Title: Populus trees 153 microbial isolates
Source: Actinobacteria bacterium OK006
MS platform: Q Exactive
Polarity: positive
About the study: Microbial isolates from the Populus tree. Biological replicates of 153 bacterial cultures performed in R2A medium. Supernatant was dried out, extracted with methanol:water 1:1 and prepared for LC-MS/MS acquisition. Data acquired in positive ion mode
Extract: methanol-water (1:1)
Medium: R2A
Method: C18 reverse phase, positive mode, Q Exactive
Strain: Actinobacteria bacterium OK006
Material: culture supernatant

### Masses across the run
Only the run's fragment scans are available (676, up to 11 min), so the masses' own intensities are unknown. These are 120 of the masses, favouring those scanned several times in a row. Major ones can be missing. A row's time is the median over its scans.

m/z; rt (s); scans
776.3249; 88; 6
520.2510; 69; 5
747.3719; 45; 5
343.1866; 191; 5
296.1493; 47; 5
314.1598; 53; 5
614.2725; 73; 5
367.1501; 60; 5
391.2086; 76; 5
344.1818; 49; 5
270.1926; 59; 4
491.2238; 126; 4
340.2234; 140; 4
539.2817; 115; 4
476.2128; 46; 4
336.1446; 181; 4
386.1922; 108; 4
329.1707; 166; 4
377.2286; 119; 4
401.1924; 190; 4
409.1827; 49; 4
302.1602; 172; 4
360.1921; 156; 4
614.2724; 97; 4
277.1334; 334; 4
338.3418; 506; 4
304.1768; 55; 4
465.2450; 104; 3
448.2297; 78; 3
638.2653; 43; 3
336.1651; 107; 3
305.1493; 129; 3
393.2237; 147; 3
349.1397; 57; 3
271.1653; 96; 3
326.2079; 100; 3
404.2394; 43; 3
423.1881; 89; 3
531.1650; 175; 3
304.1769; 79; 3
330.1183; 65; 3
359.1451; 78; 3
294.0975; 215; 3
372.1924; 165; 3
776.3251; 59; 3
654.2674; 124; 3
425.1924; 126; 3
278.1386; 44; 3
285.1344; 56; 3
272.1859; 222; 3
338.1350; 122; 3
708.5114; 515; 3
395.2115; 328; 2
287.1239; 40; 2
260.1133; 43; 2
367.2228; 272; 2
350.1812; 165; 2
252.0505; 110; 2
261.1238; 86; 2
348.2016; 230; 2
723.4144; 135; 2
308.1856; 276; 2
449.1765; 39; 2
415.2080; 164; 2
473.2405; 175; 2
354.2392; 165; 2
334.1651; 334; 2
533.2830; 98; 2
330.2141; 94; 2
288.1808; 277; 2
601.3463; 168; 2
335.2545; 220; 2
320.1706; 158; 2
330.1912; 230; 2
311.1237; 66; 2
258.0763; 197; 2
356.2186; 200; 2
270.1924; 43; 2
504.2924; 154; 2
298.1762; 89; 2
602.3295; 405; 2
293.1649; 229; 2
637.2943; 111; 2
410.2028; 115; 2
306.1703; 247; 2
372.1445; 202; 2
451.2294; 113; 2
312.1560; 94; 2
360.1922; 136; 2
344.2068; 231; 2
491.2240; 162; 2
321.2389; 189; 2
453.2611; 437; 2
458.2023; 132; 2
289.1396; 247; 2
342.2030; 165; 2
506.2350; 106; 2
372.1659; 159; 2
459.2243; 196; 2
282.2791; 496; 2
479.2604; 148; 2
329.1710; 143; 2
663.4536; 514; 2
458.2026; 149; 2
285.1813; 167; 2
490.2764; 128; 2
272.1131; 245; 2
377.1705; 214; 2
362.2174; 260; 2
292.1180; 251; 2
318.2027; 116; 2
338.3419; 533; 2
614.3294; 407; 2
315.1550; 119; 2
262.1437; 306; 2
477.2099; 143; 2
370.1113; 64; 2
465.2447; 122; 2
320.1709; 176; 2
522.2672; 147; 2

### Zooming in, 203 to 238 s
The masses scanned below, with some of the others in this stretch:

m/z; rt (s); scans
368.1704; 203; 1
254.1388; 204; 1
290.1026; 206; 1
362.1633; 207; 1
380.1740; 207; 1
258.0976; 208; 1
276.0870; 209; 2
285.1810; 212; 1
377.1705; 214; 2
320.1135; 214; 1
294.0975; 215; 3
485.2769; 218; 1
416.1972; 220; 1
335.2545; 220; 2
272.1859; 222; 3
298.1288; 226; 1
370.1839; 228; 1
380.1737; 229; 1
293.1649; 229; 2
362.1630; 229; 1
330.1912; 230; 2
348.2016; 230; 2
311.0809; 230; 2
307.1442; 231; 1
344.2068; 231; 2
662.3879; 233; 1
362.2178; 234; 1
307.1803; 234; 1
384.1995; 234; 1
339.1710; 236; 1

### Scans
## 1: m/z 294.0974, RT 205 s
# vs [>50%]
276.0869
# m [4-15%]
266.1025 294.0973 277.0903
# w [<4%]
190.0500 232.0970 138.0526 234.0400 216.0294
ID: Likely formula C14H15NO6 ([M+H]+, ion C14H16NO6+). Confidence 0.95.
Fragment ions:
- 294.0973: precursor
- 276.0869: C14H14NO5+ (H2O lost)
- 266.1025: C13H16NO5+ (CO lost)

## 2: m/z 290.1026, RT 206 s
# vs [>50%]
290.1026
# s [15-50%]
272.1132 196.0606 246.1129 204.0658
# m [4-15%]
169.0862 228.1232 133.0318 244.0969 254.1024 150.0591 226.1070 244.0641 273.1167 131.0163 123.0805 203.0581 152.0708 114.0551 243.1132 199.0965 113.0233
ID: Ion formula probably C15H16NO5+. Confidence 0.63.
Fragment ions:
- 290.1026: precursor
- 246.1129: C14H16NO3+ (CO2 lost)
- 244.0969: C14H14NO3+ (CH2O2 lost)
- 204.0658: C11H10NO3+ (C4H6O2 lost)
- 203.0581: C11H9NO3+•
- 196.0606: C9H10NO4+ (C6H6O lost)
- 169.0862: C9H13O3+
- 152.0708: C8H10NO2+
- 123.0805: C8H11O+
- 114.0551: C5H8NO2+
- 113.0233: C5H5O3+

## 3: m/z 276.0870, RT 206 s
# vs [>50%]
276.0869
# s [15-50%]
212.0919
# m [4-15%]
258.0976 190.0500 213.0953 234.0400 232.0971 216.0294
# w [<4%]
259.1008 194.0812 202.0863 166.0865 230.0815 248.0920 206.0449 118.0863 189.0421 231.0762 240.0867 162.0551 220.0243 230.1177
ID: The ion is C14H14NO5+. Possibly formed in the source.

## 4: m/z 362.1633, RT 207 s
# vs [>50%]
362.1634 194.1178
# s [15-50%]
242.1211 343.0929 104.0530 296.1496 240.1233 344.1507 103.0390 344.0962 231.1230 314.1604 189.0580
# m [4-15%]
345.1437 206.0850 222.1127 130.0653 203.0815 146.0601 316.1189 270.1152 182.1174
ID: The ion is C16H28NO6S+. Another ion of the same compound would help confirm this. Confidence 0.97.
Fragment ions:
- 362.1634: precursor
- 314.1604: C15H24NO6+ (CH4S lost)
- 296.1496: C15H22NO5+
- 270.1152: C13H20NO3S+ (C3H8O3 lost)
- 242.1211: C12H20NO2S+
- 240.1233: C12H18NO4+
- 231.1230: C11H19O5+
- 222.1127: C12H16NO3+
- 206.0850: C8H16NO3S+
- 194.1178: C11H16NO2+
- 189.0580: C8H13O3S+
- 182.1174: C10H16NO2+
- 146.0601: C9H8NO+
- 130.0653: C9H8N+
- 104.0530: C4H10NS+
- 103.0390: C4H7O3+

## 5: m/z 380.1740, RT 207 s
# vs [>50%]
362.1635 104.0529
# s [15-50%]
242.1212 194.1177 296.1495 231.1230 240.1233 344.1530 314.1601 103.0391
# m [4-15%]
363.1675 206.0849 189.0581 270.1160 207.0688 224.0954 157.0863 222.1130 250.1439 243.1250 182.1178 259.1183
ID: Likely formula C16H29NO7S ([M+H]+, ion C16H30NO7S+). Confidence 0.99. Likely class: Carboxylic acids and derivatives.
Fragment ions:
- 362.1635: C16H28NO6S+ (H2O lost)
- 344.1530: C16H26NO5S+ (2 H2O lost)
- 314.1601: C15H24NO6+
- 296.1495: C15H22NO5+
- 270.1160: C13H20NO3S+
- 259.1183: C12H19O6+
- 250.1439: C14H20NO3+
- 242.1212: C12H20NO2S+
- 240.1233: C12H18NO4+
- 231.1230: C11H19O5+
- 224.0954: C8H18NO4S+
- 207.0688: C8H15O4S+
- 206.0849: C8H16NO3S+
- 194.1177: C11H16NO2+
- 189.0581: C8H13O3S+
- 182.1178: C10H16NO2+
- 157.0863: C8H13O3+
- 104.0529: C4H10NS+
- 103.0391: C4H7O3+

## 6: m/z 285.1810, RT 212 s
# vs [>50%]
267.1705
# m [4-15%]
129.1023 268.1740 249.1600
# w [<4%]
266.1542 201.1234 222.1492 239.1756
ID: Ion formula probably C14H25N2O4+. Confidence 0.63.
Fragment ions:
- 267.1705: C14H23N2O3+ (H2O lost)
- 249.1600: C14H21N2O2+ (2 H2O lost)
- 129.1023: C6H13N2O+

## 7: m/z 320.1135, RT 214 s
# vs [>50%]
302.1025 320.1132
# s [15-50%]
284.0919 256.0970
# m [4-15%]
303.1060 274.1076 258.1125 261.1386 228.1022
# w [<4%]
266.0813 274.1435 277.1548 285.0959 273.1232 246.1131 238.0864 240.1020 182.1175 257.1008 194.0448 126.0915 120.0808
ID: Likely formula C16H17NO6 ([M+H]+, ion C16H18NO6+). Confidence 0.86.
Fragment ions:
- 320.1132: precursor
- 302.1025: C16H16NO5+ (H2O lost)
- 284.0919: C16H14NO4+ (2 H2O lost)
- 274.1076: C15H16NO4+ (CH2O2 lost)
- 258.1125: C15H16NO3+ (CH2O3 lost)
- 256.0970: C15H14NO3+ (CH2O2 + H2O lost)
- 228.1022: C14H14NO2+ (C2H4O4 lost)

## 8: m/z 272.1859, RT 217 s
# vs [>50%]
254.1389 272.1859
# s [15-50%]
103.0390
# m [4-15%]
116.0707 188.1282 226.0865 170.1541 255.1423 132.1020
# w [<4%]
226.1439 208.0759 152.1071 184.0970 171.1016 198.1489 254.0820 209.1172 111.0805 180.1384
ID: The ion is C14H26NO4+. This scan alone may not settle the call.

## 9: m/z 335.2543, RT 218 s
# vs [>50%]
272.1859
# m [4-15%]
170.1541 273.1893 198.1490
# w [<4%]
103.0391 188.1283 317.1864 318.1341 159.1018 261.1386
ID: Small ions: 170.1541 C10H20NO+. Formula candidates: C16H35N2O5+ 0.09. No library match.

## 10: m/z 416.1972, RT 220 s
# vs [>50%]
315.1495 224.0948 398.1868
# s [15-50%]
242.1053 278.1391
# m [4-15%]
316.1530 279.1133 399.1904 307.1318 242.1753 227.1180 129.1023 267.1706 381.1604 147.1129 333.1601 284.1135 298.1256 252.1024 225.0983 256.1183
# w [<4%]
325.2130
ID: Losses from the precursor: H2O to 398.1868. Small ions: 147.1129 C6H15N2O2+, 129.1023 C6H13N2O+. No confident formula. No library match.

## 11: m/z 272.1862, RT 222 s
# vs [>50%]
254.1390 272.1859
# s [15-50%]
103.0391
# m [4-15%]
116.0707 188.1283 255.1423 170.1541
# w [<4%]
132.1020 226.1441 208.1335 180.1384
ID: Ion formula probably C14H26NO4+. This scan alone may not settle the call. Much of the strong signal is not assigned to this ion.

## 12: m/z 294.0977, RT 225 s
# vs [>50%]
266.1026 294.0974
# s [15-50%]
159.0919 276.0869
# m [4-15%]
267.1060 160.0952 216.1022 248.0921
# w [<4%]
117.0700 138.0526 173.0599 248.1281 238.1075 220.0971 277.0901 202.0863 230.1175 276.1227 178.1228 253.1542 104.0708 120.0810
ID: Ion formula probably C14H16NO6+. Confidence 0.56.
Fragment ions:
- 294.0974: precursor
- 276.0869: C14H14NO5+ (H2O lost)
- 266.1026: C13H16NO5+ (CO lost)
- 248.0921: C13H14NO4+ (CH2O2 lost)
- 216.1022: C13H14NO2+ (CH2O4 lost)

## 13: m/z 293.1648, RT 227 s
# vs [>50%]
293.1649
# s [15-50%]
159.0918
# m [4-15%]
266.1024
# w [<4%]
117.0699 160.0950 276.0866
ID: The ion is C19H21N2O+. Confidence 0.93.
Fragment ions:
- 293.1649: precursor
- 159.0918: C10H11N2+
- 117.0699: C9H9+

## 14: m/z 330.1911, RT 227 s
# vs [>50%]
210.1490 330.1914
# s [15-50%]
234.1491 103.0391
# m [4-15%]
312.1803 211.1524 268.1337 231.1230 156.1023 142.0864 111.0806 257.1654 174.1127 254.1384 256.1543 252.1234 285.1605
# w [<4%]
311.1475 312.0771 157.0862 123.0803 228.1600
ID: The ion is C16H28NO6+. Confidence 0.99. Likely class: Carboxylic acids and derivatives.
Fragment ions:
- 330.1914: precursor
- 312.1803: C16H26NO5+ (H2O lost)
- 256.1543: C13H22NO4+ (C3H6O2 lost)
- 254.1384: C13H20NO4+ (C3H8O2 lost)
- 252.1234: C13H18NO4+
- 234.1491: C14H20NO2+
- 231.1230: C11H19O5+ (C5H9NO lost)
- 210.1490: C12H20NO2+
- 174.1127: C8H16NO3+
- 156.1023: C8H14NO2+
- 142.0864: C7H12NO2+
- 111.0806: C7H11O+
- 103.0391: C4H7O3+

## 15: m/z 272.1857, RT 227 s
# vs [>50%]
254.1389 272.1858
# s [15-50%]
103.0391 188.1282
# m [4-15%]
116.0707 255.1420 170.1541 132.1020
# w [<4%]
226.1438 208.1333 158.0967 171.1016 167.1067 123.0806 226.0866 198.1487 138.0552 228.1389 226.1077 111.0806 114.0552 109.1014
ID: Small ions: 170.1541 C10H20NO+, 132.1020 C6H14NO2+, 116.0707 C5H10NO2+, 103.0391 C4H7O3+. No confident formula. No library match.

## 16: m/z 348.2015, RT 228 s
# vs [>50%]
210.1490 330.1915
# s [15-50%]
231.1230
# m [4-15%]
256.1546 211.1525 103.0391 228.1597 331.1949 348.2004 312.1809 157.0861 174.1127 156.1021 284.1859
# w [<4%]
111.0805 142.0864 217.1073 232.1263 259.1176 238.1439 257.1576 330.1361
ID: Likely formula C16H29NO7 ([M+H]+, ion C16H30NO7+). Confidence 0.99. Likely class: Carboxylic acids and derivatives.
Fragment ions:
- 348.2004: precursor
- 330.1915: C16H28NO6+ (H2O lost)
- 312.1809: C16H26NO5+ (2 H2O lost)
- 284.1859: C15H26NO4+ (CH2O2 + H2O lost)
- 256.1546: C13H22NO4+ (C3H8O3 lost)
- 231.1230: C11H19O5+
- 228.1597: C12H22NO3+
- 210.1490: C12H20NO2+
- 174.1127: C8H16NO3+
- 157.0861: C8H13O3+
- 156.1021: C8H14NO2+
- 103.0391: C4H7O3+

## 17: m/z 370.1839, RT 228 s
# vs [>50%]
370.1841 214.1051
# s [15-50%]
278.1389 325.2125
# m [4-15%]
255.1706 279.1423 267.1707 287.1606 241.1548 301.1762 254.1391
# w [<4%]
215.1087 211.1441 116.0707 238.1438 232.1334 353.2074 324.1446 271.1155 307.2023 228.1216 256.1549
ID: Comes out with scan 16, and the two masses fit one molecule, C16H29NO7, as [M+H]+ there and [M+Na]+ here. That would make the ion C16H29NNaO7+.
Fragment ions:
- 370.1841: precursor
- 278.1389: C15H20NO4+
- 271.1155: C11H20NaO6+ (C5H9NO lost)
- 254.1391: C13H20NO4+
- 238.1438: C13H20NO3+
- 232.1334: C14H18NO2+
- 214.1051: C8H17NNaO4+
- 116.0707: C5H10NO2+

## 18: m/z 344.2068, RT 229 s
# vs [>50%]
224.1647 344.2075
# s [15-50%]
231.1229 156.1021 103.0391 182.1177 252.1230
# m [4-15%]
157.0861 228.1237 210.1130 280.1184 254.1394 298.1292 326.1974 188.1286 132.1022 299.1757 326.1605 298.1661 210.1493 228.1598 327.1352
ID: The ion is C17H30NO6+. Confidence 0.97.
Fragment ions:
- 344.2075: precursor
- 326.1974: C17H28NO5+ (H2O lost)
- 298.1661: C15H24NO5+ (C2H6O lost)
- 254.1394: C13H20NO4+ (C4H10O2 lost)
- 231.1229: C11H19O5+
- 228.1598: C12H22NO3+
- 228.1237: C11H18NO4+
- 224.1647: C13H22NO2+
- 210.1493: C12H20NO2+
- 210.1130: C11H16NO3+
- 188.1286: C9H18NO3+
- 182.1177: C10H16NO2+
- 157.0861: C8H13O3+
- 156.1021: C8H14NO2+
- 132.1022: C6H14NO2+
- 103.0391: C4H7O3+

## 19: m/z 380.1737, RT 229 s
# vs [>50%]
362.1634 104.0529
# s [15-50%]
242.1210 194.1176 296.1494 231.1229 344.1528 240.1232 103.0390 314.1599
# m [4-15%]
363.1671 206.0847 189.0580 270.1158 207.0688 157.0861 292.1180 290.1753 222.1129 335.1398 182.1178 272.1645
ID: Likely formula C16H29NO7S ([M+H]+, ion C16H30NO7S+). Confidence 0.99. Likely class: Carboxylic acids and derivatives.
Fragment ions:
- 362.1634: C16H28NO6S+ (H2O lost)
- 344.1528: C16H26NO5S+ (2 H2O lost)
- 314.1599: C15H24NO6+
- 296.1494: C15H22NO5+
- 270.1158: C13H20NO3S+
- 242.1210: C12H20NO2S+
- 240.1232: C12H18NO4+
- 231.1229: C11H19O5+
- 207.0688: C8H15O4S+
- 206.0847: C8H16NO3S+
- 194.1176: C11H16NO2+
- 189.0580: C8H13O3S+
- 182.1178: C10H16NO2+
- 157.0861: C8H13O3+
- 104.0529: C4H10NS+
- 103.0390: C4H7O3+

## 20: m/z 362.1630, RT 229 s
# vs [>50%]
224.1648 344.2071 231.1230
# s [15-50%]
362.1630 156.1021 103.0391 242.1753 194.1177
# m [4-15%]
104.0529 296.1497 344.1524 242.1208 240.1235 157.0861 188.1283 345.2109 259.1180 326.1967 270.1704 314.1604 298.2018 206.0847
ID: Elutes with scan 19, and together they fit one molecule, C16H29NO7S, as [M+H]+ there and [M+H-H2O]+ here. Without that clue: Small ions: 157.0861 C8H13O3+, 156.1021 C8H14NO2+, 103.0391 C4H7O3+. No confident formula. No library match.

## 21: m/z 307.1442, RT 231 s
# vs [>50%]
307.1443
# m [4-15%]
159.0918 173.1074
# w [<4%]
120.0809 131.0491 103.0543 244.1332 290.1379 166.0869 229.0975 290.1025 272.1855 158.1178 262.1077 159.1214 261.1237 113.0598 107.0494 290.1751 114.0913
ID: Ion formula probably C19H19N2O2+. Confidence 0.68.
Fragment ions:
- 307.1443: precursor
- 229.0975: C13H13N2O2+ (C6H6 lost)
- 173.1074: C11H13N2+
- 166.0869: C9H12NO2+
- 159.0918: C10H11N2+
- 131.0491: C9H7O+
- 120.0809: C8H10N+
- 114.0913: C6H12NO+
- 113.0598: C6H9O2+
- 107.0494: C7H7O+
- 103.0543: C8H7+

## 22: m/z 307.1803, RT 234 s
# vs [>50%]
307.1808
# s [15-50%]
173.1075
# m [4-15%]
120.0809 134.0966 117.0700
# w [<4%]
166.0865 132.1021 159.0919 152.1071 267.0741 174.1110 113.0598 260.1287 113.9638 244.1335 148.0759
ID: Ion formula probably C20H23N2O+. Confidence 0.75.
Fragment ions:
- 307.1808: precursor
- 173.1075: C11H13N2+
- 159.0919: C10H11N2+
- 152.1071: C9H14NO+
- 148.0759: C9H10NO+
- 134.0966: C9H12N+
- 120.0809: C8H10N+
- 117.0700: C9H9+

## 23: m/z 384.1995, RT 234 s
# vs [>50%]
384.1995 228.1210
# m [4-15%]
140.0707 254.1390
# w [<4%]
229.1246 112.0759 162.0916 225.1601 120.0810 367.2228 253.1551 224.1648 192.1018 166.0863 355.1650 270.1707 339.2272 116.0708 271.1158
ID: Likely formula C17H31NO7 ([M+Na]+, ion C17H31NNaO7+). Confidence 0.93. Likely class: Carboxylic acids and derivatives. Another ion of the same compound would help confirm this.
Fragment ions:
- 384.1995: precursor
- 254.1390: C13H20NO4+
- 228.1210: C9H19NNaO4+
- 140.0707: C7H10NO2+

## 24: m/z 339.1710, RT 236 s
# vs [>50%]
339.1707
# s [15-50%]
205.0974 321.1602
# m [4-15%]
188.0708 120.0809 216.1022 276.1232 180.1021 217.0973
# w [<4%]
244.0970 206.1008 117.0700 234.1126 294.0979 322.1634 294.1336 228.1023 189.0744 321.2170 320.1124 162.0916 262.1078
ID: Likely formula C20H22N2O3 ([M+H]+, ion C20H23N2O3+). Confidence 0.86.
Fragment ions:
- 339.1707: precursor
- 321.1602: C20H21N2O2+ (H2O lost)
- 244.0970: C14H14NO3+ (C6H9N lost)
- 234.1126: C13H16NO3+
- 217.0973: C12H13N2O2+
- 216.1022: C13H14NO2+
- 205.0974: C11H13N2O2+
- 188.0708: C11H10NO2+
- 180.1021: C10H14NO2+
- 120.0809: C8H10N+
- 117.0700: C9H9+

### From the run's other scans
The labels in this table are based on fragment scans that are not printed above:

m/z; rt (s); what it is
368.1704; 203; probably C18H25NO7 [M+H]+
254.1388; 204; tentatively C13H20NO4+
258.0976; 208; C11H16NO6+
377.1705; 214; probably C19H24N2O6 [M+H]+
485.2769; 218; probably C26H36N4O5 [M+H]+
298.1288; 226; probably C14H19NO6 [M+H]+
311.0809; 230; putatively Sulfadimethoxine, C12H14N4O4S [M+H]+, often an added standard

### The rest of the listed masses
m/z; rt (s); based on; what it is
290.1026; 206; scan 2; tentatively C15H16NO5+
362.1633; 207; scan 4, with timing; probably [M+H-H2O]+ of the molecule that gives 380.1740 (C16H29NO7S)
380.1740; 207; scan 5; probably C16H29NO7S [M+H]+
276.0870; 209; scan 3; probably C14H14NO5+
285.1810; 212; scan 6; tentatively C14H25N2O4+
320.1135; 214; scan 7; probably C16H17NO6 [M+H]+
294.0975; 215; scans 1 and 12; probably C14H15NO6 [M+H]+
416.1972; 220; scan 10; unknown
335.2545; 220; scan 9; unknown
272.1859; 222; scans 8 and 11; probably C14H26NO4+
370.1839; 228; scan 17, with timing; probably [M+Na]+ of the molecule that gives 348.2016 (C16H29NO7)
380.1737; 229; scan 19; probably C16H29NO7S [M+H]+
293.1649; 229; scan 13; C19H21N2O+
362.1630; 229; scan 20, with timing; probably [M+H-H2O]+ of the molecule that gives 380.1737 (C16H29NO7S)
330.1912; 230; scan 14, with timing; probably [M+H-H2O]+ of the molecule that gives 348.2016 (C16H29NO7)
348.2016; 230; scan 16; probably C16H29NO7 [M+H]+
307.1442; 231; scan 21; tentatively C19H19N2O2+
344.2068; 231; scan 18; C17H30NO6+
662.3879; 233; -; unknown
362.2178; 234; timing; probably [M+H]+ of the molecule that gives 384.1995 (C17H31NO7)
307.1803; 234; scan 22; tentatively C20H23N2O+
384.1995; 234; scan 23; probably C17H31NO7 [M+Na]+
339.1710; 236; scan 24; probably C20H22N2O3 [M+H]+

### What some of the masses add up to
- At 207 s, 2 masses probably come from one molecule, C16H29NO7S: 380.1740 [M+H]+ and 362.1633 [M+H-H2O]+.
- At 229 s, 2 masses probably come from one molecule, C16H29NO7S: 380.1737 [M+H]+ and 362.1630 [M+H-H2O]+.
- At 230 s, 3 masses probably come from one molecule, C16H29NO7: 348.2016 [M+H]+, 370.1839 [M+Na]+ and 330.1912 [M+H-H2O]+.
- At 234 s, 2 masses probably come from one molecule, C17H31NO7: 384.1995 [M+Na]+ and 362.2178 [M+H]+.